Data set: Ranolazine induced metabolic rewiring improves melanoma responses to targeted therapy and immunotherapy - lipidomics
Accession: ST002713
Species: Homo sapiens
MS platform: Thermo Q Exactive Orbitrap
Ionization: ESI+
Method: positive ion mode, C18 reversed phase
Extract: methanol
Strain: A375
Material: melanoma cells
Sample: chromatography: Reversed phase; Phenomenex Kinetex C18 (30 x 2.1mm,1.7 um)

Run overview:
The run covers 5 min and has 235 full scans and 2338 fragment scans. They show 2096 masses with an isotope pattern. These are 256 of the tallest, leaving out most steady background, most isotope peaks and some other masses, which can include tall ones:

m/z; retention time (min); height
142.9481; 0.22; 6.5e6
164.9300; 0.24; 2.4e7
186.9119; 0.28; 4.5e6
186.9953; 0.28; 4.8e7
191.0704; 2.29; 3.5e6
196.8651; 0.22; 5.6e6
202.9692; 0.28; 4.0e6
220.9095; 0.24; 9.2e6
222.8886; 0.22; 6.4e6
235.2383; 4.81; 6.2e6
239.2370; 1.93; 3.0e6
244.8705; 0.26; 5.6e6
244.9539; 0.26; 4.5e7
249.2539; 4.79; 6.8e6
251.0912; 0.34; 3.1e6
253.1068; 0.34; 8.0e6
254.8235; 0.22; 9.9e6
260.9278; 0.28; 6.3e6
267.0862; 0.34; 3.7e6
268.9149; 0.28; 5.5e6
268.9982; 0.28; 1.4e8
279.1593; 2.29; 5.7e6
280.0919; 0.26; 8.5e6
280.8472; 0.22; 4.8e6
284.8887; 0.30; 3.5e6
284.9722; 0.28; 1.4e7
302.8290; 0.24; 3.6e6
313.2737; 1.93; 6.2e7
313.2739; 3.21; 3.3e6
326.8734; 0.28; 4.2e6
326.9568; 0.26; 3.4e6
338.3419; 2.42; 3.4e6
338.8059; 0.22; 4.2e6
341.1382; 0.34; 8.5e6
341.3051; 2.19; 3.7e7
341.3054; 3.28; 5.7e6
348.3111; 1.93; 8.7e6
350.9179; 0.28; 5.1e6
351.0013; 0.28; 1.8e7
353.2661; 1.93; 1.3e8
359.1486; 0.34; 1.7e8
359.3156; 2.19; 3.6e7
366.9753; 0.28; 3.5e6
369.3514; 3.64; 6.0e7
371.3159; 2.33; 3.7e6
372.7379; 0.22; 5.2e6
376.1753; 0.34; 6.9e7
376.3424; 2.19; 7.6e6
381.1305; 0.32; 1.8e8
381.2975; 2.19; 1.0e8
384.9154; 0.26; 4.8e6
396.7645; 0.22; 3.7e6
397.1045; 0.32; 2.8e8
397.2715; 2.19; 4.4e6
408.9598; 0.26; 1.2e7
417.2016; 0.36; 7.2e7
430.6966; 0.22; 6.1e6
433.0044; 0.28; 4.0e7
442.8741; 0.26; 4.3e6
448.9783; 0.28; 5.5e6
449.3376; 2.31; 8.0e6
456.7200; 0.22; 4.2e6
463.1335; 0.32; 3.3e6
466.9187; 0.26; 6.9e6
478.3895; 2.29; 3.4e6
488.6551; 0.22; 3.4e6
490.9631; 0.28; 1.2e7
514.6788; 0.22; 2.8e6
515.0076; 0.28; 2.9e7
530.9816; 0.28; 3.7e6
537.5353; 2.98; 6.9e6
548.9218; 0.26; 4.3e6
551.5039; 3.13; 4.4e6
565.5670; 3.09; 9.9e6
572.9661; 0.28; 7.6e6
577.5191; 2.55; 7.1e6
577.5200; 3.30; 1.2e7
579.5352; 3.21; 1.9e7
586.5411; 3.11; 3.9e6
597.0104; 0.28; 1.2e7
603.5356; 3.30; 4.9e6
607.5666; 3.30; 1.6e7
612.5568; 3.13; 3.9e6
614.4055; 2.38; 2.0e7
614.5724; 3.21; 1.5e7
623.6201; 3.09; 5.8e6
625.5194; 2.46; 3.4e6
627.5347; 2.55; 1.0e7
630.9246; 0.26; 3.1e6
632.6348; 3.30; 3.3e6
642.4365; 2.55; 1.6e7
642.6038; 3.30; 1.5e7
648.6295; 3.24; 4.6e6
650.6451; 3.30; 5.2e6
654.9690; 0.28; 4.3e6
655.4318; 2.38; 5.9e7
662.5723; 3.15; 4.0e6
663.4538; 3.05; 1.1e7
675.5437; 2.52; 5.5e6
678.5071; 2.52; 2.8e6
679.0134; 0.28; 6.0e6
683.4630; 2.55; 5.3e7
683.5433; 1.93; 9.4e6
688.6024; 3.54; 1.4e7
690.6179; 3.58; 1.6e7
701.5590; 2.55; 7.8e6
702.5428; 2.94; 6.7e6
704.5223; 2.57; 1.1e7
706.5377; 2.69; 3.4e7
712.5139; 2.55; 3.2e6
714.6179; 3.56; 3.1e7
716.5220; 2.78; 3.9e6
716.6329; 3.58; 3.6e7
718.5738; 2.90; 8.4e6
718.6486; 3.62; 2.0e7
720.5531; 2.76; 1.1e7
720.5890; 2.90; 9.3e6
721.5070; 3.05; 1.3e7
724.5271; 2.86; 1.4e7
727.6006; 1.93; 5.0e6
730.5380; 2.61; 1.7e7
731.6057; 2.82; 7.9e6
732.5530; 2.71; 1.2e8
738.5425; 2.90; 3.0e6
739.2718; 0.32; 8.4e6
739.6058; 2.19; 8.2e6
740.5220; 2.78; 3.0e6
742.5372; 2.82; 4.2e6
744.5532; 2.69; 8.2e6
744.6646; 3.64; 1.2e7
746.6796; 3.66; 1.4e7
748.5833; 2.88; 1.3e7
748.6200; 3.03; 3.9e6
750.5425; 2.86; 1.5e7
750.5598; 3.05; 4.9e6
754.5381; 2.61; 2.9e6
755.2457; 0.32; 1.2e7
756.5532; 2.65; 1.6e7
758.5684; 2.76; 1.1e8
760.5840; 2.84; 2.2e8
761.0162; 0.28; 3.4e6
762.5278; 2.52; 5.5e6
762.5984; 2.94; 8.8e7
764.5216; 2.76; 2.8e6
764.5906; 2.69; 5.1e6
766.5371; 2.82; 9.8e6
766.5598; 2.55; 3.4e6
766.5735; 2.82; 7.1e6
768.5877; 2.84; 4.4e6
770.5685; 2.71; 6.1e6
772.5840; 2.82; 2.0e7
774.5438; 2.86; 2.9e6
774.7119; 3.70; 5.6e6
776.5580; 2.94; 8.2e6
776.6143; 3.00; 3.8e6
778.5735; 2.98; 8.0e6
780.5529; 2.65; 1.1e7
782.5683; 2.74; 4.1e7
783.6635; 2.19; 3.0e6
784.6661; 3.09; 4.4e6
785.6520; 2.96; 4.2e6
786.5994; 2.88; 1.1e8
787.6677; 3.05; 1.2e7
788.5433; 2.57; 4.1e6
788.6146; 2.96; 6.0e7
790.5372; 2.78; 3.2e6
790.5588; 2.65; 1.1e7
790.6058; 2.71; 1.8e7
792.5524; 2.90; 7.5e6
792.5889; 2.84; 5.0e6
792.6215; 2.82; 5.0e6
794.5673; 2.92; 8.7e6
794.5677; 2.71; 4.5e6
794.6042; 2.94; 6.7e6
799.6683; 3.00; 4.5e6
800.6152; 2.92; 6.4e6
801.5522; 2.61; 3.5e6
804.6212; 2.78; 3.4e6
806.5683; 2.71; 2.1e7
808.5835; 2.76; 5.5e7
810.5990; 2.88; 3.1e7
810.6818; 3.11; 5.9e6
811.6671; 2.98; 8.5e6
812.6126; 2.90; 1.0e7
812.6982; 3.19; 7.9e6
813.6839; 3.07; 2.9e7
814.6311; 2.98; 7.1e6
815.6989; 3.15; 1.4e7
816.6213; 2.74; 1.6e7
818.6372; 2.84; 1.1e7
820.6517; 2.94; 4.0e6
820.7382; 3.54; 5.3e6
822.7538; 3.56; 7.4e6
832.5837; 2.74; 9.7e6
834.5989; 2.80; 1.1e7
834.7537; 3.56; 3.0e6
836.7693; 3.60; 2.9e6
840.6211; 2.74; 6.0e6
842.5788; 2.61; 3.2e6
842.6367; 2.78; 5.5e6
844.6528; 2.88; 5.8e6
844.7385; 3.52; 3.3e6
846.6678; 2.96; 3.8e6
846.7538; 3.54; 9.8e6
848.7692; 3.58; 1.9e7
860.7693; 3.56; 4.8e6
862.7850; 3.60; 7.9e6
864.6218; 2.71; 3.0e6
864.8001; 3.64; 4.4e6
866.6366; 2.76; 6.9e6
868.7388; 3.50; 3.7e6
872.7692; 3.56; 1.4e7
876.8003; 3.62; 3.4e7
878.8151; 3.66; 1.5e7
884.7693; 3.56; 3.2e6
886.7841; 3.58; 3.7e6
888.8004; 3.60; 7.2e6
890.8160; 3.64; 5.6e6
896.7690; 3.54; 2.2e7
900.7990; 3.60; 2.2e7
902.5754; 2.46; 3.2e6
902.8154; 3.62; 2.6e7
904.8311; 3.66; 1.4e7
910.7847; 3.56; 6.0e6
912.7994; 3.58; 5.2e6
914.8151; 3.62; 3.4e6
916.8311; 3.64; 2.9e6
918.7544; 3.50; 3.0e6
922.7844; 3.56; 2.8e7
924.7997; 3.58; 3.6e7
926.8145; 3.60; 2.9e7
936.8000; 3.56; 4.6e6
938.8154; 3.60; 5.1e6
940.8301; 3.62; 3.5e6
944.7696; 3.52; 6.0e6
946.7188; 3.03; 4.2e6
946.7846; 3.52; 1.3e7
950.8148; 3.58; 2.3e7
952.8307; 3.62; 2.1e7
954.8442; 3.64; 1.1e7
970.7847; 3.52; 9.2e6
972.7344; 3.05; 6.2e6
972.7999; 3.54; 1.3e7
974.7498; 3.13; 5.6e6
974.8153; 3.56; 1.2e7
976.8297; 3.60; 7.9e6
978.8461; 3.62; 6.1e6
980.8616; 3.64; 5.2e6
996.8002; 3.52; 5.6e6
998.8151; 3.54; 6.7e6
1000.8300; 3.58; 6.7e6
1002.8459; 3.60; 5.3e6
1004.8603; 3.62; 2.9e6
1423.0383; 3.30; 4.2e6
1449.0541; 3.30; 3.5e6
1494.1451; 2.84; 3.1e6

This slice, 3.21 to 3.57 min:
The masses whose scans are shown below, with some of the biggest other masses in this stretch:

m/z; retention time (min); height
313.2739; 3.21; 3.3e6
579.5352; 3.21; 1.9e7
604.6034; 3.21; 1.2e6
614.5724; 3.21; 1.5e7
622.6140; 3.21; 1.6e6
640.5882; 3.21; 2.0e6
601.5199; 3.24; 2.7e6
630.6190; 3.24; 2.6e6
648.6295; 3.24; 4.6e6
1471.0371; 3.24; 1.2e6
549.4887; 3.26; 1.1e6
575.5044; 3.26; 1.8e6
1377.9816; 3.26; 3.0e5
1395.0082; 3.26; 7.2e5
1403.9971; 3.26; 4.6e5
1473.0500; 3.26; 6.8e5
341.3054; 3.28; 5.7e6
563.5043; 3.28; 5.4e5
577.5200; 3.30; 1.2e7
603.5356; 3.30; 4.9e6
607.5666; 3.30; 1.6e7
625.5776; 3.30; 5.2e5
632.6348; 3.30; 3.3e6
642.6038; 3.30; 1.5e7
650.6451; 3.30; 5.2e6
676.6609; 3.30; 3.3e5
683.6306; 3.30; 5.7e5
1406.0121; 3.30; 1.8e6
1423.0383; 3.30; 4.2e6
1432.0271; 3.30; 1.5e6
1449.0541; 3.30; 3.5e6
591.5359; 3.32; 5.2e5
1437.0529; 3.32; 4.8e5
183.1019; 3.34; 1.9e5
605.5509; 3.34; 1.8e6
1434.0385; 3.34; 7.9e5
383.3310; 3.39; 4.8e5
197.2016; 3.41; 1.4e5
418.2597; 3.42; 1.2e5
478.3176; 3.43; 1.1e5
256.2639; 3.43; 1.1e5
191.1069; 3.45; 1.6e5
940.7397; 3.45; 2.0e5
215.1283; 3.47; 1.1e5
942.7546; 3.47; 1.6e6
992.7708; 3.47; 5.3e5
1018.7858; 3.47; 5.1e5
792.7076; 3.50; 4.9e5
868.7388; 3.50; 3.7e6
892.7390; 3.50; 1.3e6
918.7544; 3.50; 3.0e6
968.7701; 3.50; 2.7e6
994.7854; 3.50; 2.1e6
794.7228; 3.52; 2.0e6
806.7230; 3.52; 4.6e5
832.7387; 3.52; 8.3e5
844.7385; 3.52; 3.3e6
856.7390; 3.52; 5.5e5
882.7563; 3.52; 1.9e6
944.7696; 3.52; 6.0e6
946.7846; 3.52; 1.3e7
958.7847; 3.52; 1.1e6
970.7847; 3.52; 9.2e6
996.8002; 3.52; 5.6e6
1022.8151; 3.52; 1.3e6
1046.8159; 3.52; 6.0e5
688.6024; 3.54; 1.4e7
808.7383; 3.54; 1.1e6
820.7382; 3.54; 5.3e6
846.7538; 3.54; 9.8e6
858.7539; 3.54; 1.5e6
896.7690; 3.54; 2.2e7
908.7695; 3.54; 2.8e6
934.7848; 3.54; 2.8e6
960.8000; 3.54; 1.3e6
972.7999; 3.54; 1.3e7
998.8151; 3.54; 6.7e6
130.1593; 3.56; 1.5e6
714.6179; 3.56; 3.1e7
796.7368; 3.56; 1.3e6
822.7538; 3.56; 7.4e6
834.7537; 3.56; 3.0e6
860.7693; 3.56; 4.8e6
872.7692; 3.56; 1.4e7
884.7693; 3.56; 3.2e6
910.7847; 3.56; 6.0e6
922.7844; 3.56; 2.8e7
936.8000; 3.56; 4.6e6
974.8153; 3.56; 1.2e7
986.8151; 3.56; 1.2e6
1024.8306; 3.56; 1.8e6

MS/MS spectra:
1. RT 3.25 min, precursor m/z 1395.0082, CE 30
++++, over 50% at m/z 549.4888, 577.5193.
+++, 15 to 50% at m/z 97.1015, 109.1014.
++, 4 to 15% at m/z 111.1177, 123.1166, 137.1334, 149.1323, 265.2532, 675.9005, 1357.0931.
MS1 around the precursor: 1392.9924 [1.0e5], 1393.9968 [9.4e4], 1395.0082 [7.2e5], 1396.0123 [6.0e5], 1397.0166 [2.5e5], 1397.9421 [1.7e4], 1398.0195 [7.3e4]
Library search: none. Formula: undetermined. Low-mass fragments fit 137.1334 C10H17+, 111.1177 C8H15+, 109.1014 C8H13+, 97.1015 C7H13+.

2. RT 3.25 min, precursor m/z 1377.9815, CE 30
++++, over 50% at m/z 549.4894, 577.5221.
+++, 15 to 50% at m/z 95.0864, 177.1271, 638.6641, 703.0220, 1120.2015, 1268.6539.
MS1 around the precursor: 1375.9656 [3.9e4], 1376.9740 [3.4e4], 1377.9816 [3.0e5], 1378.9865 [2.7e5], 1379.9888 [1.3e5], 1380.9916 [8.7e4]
Ion formula probably C75H143O17P2+. Some main peaks are unassigned, so the spectrum may be mixed.

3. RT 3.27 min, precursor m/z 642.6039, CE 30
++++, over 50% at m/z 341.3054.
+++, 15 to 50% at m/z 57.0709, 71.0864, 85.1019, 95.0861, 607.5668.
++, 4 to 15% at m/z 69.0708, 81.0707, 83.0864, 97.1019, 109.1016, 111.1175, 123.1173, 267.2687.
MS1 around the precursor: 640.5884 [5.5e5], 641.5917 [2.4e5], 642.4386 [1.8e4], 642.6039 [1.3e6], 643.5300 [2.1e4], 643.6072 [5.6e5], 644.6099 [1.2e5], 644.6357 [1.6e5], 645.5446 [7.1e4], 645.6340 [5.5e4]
diacylglycerol; DG 18:0_18:0; C39H76O5; [M+NH4]+.
Fragment ions: 57.0709 C4H9+; 69.0708 C5H9+; 71.0864 C5H11+; 81.0707 C6H9+; 83.0864 C6H11+; 85.1019 C6H13+; 95.0861 C7H11+; 97.1019 C7H13+; 109.1016 C8H13+; 111.1175 C8H15+; 123.1173 C9H15+; 267.2687 C18H35O+; 607.5668 C39H75O4+ (H2O + NH3 lost)

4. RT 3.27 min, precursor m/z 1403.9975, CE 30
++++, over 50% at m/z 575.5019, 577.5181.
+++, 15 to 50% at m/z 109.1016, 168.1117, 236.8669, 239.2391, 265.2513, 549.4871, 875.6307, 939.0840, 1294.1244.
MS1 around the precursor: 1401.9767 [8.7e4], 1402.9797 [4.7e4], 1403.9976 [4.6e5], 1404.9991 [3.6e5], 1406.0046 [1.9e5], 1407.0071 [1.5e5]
Composition C77H145O17P2+; not identified further. A better scan would help confirm this. Some main peaks are unassigned, so the spectrum may be mixed.

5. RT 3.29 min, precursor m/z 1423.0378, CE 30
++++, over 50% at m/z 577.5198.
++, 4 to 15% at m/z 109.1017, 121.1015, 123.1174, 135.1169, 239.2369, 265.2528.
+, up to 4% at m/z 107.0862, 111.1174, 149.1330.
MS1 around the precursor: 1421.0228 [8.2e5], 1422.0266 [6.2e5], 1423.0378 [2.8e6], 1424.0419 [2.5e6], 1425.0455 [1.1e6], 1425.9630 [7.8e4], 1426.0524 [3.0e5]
Composition C77H150NO17P2+; not identified further. Some main peaks are unassigned, so the spectrum may be mixed.

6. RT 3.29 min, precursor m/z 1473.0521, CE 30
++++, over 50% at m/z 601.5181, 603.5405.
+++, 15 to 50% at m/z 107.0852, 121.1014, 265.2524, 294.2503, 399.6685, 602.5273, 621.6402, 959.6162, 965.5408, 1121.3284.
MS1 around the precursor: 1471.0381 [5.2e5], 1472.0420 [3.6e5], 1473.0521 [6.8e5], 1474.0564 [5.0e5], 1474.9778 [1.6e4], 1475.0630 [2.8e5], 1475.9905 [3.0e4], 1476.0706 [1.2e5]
Composition C81H152NO17P2+; not identified further. Some main peaks are unassigned, so the spectrum may be mixed.

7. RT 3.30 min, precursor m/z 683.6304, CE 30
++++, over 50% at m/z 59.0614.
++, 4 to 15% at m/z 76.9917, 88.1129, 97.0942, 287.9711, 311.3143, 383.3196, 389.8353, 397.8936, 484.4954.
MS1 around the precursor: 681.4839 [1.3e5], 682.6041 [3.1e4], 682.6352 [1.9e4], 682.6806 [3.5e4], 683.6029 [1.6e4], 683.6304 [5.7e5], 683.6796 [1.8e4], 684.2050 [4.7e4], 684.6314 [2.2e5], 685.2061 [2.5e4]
Ion formula probably C41H83N2O5+. This ion alone may not settle the call.
Fragment ions: 59.0614 C2H7N2+; 88.1129 C5H14N+; 383.3196 C23H43O4+

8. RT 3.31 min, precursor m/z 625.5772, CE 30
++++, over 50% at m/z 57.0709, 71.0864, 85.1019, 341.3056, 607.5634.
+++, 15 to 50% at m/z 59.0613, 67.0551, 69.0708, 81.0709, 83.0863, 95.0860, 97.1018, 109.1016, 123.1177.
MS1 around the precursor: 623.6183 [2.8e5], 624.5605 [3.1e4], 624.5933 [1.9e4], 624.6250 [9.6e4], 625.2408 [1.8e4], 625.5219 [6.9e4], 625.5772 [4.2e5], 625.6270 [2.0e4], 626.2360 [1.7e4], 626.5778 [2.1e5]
Appears at about the same time as scan 3, and the two masses fit one molecule, C39H76O5, as [M+NH4]+ there and [M+H]+ here. So this ion is probably C39H77O5+.
Fragment ions: 57.0709 C4H9+; 67.0551 C5H7+; 69.0708 C5H9+; 71.0864 C5H11+; 81.0709 C6H9+; 83.0863 C6H11+; 85.1019 C6H13+; 95.0860 C7H11+; 97.1018 C7H13+; 109.1016 C8H13+; 123.1177 C9H15+; 341.3056 C21H41O3+

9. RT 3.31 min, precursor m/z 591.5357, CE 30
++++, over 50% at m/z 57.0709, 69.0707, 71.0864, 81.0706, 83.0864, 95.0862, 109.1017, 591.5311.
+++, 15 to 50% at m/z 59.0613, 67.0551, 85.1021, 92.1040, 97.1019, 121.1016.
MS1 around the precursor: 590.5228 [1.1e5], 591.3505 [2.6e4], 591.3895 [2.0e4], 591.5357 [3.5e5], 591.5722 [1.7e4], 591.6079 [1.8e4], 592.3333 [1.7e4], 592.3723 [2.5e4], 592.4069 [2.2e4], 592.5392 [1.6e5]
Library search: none. Candidate ion formulas, none certain: C38H71O4+, score 0.89; C39H67N4+, score 0.10. Assuming C38H71O4+: assigned product ions: 121.1016 C9H13+, 109.1017 C8H13+, 97.1019 C7H13+, 95.0862 C7H11+, 85.1021 C6H13+, 83.0864 C6H11+, 81.0706 C6H9+, 71.0864 C5H11+, 69.0707 C5H9+, 67.0551 C5H7+, 57.0709 C4H9+.

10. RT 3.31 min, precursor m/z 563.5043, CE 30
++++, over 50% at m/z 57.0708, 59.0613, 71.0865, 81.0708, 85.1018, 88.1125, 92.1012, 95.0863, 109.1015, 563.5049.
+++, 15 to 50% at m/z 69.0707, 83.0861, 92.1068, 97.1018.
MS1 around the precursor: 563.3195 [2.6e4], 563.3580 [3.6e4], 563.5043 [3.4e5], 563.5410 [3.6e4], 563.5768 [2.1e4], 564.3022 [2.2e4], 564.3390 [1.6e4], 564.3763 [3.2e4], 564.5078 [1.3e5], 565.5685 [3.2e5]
Ion C36H67O4+, likely [M+H-H2O]+ of C36H68O5; structure open. Class: Glycerolipids. A better scan would help confirm this.
Fragment ions: 57.0708 C4H9+; 69.0707 C5H9+; 71.0865 C5H11+; 81.0708 C6H9+; 83.0861 C6H11+; 85.1018 C6H13+; 95.0863 C7H11+; 97.1018 C7H13+; 109.1015 C8H13+; 563.5049 precursor

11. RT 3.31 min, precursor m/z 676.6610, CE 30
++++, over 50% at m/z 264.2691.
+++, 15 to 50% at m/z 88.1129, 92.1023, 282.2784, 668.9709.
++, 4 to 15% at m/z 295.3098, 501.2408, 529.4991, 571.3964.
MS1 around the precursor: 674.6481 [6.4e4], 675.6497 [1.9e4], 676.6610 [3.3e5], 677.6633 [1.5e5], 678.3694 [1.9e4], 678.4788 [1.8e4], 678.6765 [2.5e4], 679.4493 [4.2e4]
Probably Cer 44:2;O2, C44H85NO3, as [M+H]+.

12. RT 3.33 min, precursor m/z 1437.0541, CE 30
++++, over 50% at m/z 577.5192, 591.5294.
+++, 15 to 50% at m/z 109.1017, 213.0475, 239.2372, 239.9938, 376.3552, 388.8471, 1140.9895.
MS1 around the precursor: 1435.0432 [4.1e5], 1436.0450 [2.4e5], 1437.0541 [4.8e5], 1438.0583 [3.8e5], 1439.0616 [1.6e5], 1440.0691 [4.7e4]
Ion formula probably C78H152NO17P2+. Some main peaks are unassigned, so the spectrum may be mixed.

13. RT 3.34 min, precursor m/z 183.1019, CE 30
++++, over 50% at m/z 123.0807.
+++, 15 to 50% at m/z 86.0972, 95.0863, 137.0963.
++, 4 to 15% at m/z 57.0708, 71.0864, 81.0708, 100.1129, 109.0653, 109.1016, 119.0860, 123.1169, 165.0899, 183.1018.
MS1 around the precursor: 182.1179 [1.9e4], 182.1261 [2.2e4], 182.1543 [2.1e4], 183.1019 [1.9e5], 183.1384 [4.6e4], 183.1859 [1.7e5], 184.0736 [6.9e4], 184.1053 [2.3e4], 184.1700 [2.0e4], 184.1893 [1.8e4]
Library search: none. Formula: undetermined. Neutral losses: C2H4O2 to 123.0807. Low-mass fragments fit 123.1169 C9H15+, 119.0860 C9H11+, 109.1016 C8H13+, 109.0653 C7H9O+, 95.0863 C7H11+, 81.0708 C6H9+, 71.0864 C5H11+, 57.0708 C4H9+. The spectrum may be mixed.

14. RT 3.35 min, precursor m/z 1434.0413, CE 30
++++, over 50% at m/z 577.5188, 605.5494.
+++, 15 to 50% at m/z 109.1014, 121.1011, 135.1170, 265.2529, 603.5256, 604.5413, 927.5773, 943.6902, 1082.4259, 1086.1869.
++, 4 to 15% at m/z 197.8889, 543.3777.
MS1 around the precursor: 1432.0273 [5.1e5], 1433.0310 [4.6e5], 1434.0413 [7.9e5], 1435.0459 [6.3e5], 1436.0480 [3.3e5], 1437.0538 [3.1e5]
Ion formula probably C79H151O17P2+. Some main peaks are unassigned, so the spectrum may be mixed.

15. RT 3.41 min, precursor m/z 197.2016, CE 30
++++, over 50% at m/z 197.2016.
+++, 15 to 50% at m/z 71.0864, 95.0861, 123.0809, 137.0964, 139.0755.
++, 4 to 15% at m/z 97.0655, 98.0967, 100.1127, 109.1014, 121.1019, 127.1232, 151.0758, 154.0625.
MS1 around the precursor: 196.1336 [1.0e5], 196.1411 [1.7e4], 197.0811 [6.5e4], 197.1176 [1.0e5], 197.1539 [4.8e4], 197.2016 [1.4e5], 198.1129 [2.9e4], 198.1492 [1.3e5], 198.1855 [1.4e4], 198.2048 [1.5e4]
Ion formula probably C12H25N2+. This spectrum alone may not be enough to confirm it. The spectrum may be mixed.

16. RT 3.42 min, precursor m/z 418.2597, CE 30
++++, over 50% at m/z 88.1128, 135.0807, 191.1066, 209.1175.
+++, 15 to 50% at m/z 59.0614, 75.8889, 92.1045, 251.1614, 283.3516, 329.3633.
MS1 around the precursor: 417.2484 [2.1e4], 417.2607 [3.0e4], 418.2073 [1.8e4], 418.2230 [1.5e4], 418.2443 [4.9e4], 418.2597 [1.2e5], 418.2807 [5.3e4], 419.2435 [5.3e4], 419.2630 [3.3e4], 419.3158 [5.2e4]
Composition C24H36NO5+; not identified further. A better scan would help confirm this. The spectrum may be mixed.

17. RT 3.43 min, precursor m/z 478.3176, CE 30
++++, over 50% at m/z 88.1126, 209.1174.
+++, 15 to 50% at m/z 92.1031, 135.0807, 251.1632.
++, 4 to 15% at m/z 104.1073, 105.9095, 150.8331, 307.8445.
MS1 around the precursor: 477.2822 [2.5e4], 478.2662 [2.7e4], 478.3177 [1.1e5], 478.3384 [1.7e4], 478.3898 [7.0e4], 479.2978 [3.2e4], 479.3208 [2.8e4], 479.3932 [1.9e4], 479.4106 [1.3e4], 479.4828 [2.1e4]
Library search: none. Formula: undetermined. Low-mass fragments fit 104.1073 C5H14NO+, 88.1126 C5H14N+. The spectrum may be mixed.

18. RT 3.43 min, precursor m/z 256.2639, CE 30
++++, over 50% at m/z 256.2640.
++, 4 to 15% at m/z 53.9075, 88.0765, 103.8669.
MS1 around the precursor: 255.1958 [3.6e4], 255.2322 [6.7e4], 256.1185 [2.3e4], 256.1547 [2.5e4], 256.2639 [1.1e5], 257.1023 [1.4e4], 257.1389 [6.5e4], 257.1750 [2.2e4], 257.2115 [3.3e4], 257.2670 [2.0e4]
Composition C16H34NO+; not identified further.

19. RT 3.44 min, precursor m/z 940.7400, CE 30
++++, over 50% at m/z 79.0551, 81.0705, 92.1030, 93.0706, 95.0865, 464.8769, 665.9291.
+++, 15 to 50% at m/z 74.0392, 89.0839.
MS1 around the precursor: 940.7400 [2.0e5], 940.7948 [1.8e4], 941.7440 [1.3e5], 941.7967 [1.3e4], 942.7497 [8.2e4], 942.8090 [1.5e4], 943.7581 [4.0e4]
Ion formula probably C61H98NO6+.
Fragment ions: 79.0551 C6H7+; 81.0705 C6H9+; 93.0706 C7H9+; 95.0865 C7H11+

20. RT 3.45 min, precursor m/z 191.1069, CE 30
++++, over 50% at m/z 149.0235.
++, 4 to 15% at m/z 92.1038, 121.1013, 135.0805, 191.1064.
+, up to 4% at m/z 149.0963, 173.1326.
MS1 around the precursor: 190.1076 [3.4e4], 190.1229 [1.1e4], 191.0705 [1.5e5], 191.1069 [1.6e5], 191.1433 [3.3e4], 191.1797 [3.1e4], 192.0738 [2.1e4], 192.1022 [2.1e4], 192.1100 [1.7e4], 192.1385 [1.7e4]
Composition C12H15O2+; not identified further. This ion alone may not settle the call. Some main peaks are unassigned, so the spectrum may be mixed. The spectrum may be mixed.

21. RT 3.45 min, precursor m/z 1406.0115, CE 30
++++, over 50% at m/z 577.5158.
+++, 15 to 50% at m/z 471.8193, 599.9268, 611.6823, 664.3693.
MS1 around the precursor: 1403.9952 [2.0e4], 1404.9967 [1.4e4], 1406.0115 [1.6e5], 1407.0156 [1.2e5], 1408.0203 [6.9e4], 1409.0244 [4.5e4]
Ion formula probably C77H147O17P2+. Some main peaks are unassigned, so the spectrum may be mixed.

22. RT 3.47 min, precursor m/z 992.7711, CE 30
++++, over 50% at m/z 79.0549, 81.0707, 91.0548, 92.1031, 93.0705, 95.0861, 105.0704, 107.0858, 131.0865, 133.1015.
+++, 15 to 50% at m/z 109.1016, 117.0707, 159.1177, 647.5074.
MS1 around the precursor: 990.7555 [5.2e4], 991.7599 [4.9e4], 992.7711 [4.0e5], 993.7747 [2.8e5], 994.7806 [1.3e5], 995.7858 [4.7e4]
Ion formula probably C65H102NO6+.
Fragment ions: 79.0549 C6H7+; 81.0707 C6H9+; 91.0548 C7H7+; 93.0705 C7H9+; 95.0861 C7H11+; 105.0704 C8H9+; 107.0858 C8H11+; 109.1016 C8H13+; 117.0707 C9H9+; 131.0865 C10H11+; 133.1015 C10H13+; 159.1177 C12H15+; 647.5074 C43H67O4+

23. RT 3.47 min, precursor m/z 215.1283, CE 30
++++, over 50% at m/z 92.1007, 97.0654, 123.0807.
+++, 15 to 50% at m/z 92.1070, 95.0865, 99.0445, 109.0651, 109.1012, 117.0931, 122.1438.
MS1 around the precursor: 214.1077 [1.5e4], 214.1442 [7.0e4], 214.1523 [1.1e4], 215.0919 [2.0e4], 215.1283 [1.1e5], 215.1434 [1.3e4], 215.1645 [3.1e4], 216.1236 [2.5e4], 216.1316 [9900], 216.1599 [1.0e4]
Ion C11H19O4+, likely [M+H]+ of C11H18O4; structure open.
Fragment ions: 95.0865 C7H11+; 97.0654 C6H9O+; 99.0445 C5H7O2+; 109.0651 C7H9O+; 109.1012 C8H13+; 123.0807 C8H11O+ (C3H8O3 lost)

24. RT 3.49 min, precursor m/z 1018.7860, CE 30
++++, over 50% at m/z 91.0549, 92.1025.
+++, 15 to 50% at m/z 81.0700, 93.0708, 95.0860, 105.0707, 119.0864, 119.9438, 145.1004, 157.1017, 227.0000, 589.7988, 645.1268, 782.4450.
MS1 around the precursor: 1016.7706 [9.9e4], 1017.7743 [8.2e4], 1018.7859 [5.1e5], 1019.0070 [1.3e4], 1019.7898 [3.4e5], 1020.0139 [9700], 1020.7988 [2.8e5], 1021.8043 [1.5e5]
Composition C65H105NNaO6+; not identified further. This ion alone may not settle the call.
Fragment ions: 81.0700 C6H9+; 91.0549 C7H7+; 93.0708 C7H9+; 95.0860 C7H11+; 105.0707 C8H9+; 119.0864 C9H11+; 157.1017 C12H13+

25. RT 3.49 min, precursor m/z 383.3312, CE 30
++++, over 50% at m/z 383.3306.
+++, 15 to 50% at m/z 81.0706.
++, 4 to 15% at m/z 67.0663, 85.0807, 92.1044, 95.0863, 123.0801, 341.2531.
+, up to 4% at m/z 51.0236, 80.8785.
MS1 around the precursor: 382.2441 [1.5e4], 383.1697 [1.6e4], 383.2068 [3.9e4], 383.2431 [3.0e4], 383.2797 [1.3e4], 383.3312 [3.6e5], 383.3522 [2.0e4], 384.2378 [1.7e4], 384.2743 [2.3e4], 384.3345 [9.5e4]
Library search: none. Formula: undetermined. Low-mass fragments fit 95.0863 C7H11+, 81.0706 C6H9+, 51.0236 C4H3+.

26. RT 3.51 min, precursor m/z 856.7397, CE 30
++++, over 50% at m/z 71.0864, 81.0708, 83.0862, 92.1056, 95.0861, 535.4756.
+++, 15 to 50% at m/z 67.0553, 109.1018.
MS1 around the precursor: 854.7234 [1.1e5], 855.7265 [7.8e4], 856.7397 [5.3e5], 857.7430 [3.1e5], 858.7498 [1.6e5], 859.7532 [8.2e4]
Ion formula probably C54H98NO6+.
Fragment ions: 67.0553 C5H7+; 71.0864 C5H11+; 81.0708 C6H9+; 83.0862 C6H11+; 95.0861 C7H11+; 109.1018 C8H13+; 535.4756 C34H63O4+

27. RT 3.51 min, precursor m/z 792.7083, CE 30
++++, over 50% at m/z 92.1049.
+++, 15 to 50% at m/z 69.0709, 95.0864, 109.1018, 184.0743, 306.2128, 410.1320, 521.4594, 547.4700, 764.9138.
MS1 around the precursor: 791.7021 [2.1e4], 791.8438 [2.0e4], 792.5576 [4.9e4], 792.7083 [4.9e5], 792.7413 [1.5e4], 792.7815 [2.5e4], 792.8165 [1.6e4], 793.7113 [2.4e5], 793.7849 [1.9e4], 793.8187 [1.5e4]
Ion formula probably C49H94NO6+.

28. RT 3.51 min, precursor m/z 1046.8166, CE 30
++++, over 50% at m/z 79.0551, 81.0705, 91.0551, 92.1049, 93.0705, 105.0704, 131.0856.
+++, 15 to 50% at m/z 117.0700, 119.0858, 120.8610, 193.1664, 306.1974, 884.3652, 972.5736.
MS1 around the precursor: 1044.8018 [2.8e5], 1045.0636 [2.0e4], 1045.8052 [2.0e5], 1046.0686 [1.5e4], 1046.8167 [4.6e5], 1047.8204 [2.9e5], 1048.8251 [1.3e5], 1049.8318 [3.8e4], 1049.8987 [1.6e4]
Ion formula probably C67H109NNaO6+. This ion alone may not settle the call.
Fragment ions: 79.0551 C6H7+; 81.0705 C6H9+; 91.0551 C7H7+; 93.0705 C7H9+; 105.0704 C8H9+; 117.0700 C9H9+; 119.0858 C9H11+; 131.0856 C10H11+; 306.1974 C20H27NaO+•

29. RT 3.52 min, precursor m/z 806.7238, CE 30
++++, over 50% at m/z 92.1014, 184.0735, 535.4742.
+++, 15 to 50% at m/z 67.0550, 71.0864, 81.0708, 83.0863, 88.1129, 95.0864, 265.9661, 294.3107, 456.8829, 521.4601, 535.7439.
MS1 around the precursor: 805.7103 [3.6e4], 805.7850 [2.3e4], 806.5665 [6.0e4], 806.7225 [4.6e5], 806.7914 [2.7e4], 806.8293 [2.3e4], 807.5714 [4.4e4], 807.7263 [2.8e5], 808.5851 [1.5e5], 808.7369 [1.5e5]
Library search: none. Formula: undetermined. Low-mass fragments fit 95.0864 C7H11+, 88.1129 C5H14N+, 83.0863 C6H11+, 81.0708 C6H9+, 71.0864 C5H11+, 67.0550 C5H7+.

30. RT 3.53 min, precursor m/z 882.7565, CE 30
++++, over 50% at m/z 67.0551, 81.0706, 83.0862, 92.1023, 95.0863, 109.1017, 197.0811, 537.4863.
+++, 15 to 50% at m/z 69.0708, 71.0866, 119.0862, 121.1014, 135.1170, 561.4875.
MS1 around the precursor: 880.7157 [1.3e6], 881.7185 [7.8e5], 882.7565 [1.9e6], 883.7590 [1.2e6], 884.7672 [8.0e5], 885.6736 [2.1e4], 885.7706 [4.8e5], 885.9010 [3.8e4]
Ion C56H100NO6+, likely [M+NH4]+ of C56H96O6; structure open. Class: Glycerolipids. A better scan would help confirm this.
Fragment ions: 67.0551 C5H7+; 69.0708 C5H9+; 71.0866 C5H11+; 81.0706 C6H9+; 83.0862 C6H11+; 95.0863 C7H11+; 109.1017 C8H13+; 119.0862 C9H11+; 121.1014 C9H13+; 135.1170 C10H15+; 197.0811 C10H13O4+

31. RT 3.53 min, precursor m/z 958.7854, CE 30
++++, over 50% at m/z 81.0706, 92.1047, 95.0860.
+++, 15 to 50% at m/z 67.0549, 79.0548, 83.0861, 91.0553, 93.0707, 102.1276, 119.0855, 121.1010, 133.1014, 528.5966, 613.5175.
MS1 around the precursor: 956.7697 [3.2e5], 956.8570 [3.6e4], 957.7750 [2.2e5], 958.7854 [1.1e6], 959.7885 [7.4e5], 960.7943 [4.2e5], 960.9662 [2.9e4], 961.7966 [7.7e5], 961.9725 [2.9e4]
Ion formula probably C62H104NO6+.
Fragment ions: 67.0549 C5H7+; 79.0548 C6H7+; 81.0706 C6H9+; 83.0861 C6H11+; 91.0553 C7H7+; 93.0707 C7H9+; 95.0860 C7H11+; 119.0855 C9H11+; 121.1010 C9H13+; 133.1014 C10H13+

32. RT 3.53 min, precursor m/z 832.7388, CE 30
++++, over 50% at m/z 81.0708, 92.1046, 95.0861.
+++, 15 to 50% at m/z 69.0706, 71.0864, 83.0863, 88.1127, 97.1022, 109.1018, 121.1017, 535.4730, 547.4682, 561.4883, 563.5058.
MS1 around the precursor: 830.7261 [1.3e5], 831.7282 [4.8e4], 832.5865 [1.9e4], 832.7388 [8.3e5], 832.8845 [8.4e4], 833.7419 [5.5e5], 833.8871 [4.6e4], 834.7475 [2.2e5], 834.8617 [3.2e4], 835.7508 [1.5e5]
Composition C52H98NO6+; not identified further.
Fragment ions: 69.0706 C5H9+; 71.0864 C5H11+; 81.0708 C6H9+; 83.0863 C6H11+; 95.0861 C7H11+; 97.1022 C7H13+; 109.1018 C8H13+; 121.1017 C9H13+; 535.4730 C34H63O4+; 563.5058 C36H67O4+

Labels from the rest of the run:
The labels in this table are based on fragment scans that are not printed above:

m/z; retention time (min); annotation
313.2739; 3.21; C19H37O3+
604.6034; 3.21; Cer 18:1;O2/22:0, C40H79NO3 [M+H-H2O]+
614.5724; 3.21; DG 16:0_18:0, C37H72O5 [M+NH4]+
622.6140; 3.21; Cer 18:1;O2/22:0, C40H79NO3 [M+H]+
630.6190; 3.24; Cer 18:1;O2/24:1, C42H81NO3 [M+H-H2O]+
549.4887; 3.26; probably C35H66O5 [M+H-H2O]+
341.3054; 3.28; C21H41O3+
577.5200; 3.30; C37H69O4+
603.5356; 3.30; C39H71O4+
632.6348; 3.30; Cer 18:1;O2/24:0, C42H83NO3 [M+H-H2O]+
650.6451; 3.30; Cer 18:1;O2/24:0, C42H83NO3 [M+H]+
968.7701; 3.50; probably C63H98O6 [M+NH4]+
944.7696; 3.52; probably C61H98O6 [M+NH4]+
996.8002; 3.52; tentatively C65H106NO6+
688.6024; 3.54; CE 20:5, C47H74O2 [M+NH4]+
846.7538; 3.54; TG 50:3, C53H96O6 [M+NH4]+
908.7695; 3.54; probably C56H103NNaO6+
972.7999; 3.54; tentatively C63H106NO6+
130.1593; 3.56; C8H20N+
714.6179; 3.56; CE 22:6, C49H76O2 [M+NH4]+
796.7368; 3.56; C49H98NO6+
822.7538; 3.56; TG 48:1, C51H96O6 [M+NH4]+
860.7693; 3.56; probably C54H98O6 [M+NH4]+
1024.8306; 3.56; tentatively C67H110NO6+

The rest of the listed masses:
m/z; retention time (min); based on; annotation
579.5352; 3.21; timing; probably [M+H-H2O]+ of the molecule that gives 614.5724 (DG 16:0_18:0)
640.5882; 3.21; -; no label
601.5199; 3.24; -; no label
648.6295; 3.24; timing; probably [M+H]+ of the molecule that gives 630.6190 (Cer 18:1;O2/24:1)
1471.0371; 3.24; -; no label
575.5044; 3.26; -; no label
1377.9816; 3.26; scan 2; tentatively C75H143O17P2+ (the spectrum may be mixed)
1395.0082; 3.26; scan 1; no label
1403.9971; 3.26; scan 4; probably C77H145O17P2+ (the spectrum may be mixed)
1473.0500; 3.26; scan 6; probably C81H152NO17P2+ (the spectrum may be mixed)
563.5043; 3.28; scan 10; probably C36H68O5 [M+H-H2O]+
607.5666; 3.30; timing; probably [M+H-H2O]+ of the molecule that gives 642.6038 (DG 18:0_18:0)
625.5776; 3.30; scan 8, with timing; probably [M+H]+ of the molecule that gives 642.6038 (DG 18:0_18:0)
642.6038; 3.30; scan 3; DG 18:0_18:0, C39H76O5 [M+NH4]+
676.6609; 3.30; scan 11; likely Cer 44:2;O2, C44H85NO3 [M+H]+
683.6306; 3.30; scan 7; tentatively C41H83N2O5+
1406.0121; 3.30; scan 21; tentatively C77H147O17P2+ (the spectrum may be mixed)
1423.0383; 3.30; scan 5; probably C77H150NO17P2+ (the spectrum may be mixed)
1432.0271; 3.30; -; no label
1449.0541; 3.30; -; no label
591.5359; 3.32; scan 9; no label
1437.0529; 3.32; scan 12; tentatively C78H152NO17P2+ (the spectrum may be mixed)
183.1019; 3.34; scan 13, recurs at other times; no label (perhaps background, or a peak's tail)
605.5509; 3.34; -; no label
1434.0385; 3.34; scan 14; tentatively C79H151O17P2+ (the spectrum may be mixed)
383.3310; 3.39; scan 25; no label
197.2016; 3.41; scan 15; tentatively C12H25N2+ (the spectrum may be mixed)
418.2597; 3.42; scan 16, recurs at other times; probably C24H36NO5+ (the spectrum may be mixed) (perhaps background, or a peak's tail)
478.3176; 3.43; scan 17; no label
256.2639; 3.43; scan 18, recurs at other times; probably C16H34NO+ (perhaps background, or a peak's tail)
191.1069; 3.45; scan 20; probably C12H15O2+ (the spectrum may be mixed)
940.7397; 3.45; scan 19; tentatively C61H98NO6+
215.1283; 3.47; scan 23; probably C11H18O4 [M+H]+
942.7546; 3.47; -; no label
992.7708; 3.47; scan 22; tentatively C65H102NO6+
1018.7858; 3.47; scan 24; probably C65H105NNaO6+
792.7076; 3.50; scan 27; tentatively C49H94NO6+
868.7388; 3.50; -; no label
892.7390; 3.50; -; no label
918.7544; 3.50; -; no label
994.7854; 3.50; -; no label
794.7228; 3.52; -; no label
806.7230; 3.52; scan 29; no label
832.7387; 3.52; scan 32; C52H98NO6+
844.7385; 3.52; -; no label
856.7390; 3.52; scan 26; tentatively C54H98NO6+
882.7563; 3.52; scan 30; probably C56H96O6 [M+NH4]+
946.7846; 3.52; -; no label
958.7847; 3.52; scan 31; tentatively C62H104NO6+
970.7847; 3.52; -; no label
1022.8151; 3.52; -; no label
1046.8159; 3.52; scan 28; tentatively C67H109NNaO6+
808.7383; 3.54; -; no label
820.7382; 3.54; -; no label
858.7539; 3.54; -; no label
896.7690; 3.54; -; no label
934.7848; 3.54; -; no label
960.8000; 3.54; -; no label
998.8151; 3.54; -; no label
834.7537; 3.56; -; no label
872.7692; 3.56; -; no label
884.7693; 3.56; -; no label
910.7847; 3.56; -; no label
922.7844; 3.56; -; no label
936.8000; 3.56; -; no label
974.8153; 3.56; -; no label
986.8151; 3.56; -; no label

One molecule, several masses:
- At 3.21 min, 2 masses probably come from one molecule, DG 16:0_18:0 (C37H72O5): 614.5724 [M+NH4]+ and 579.5352 [M+H-H2O]+.
- At 3.24 min, 2 masses probably come from one molecule, Cer 18:1;O2/24:1 (C42H81NO3): 630.6190 [M+H-H2O]+ and 648.6295 [M+H]+.
- At 3.30 min, 3 masses probably come from one molecule, DG 18:0_18:0 (C39H76O5): 642.6038 [M+NH4]+, 625.5776 [M+H]+ and 607.5666 [M+H-H2O]+.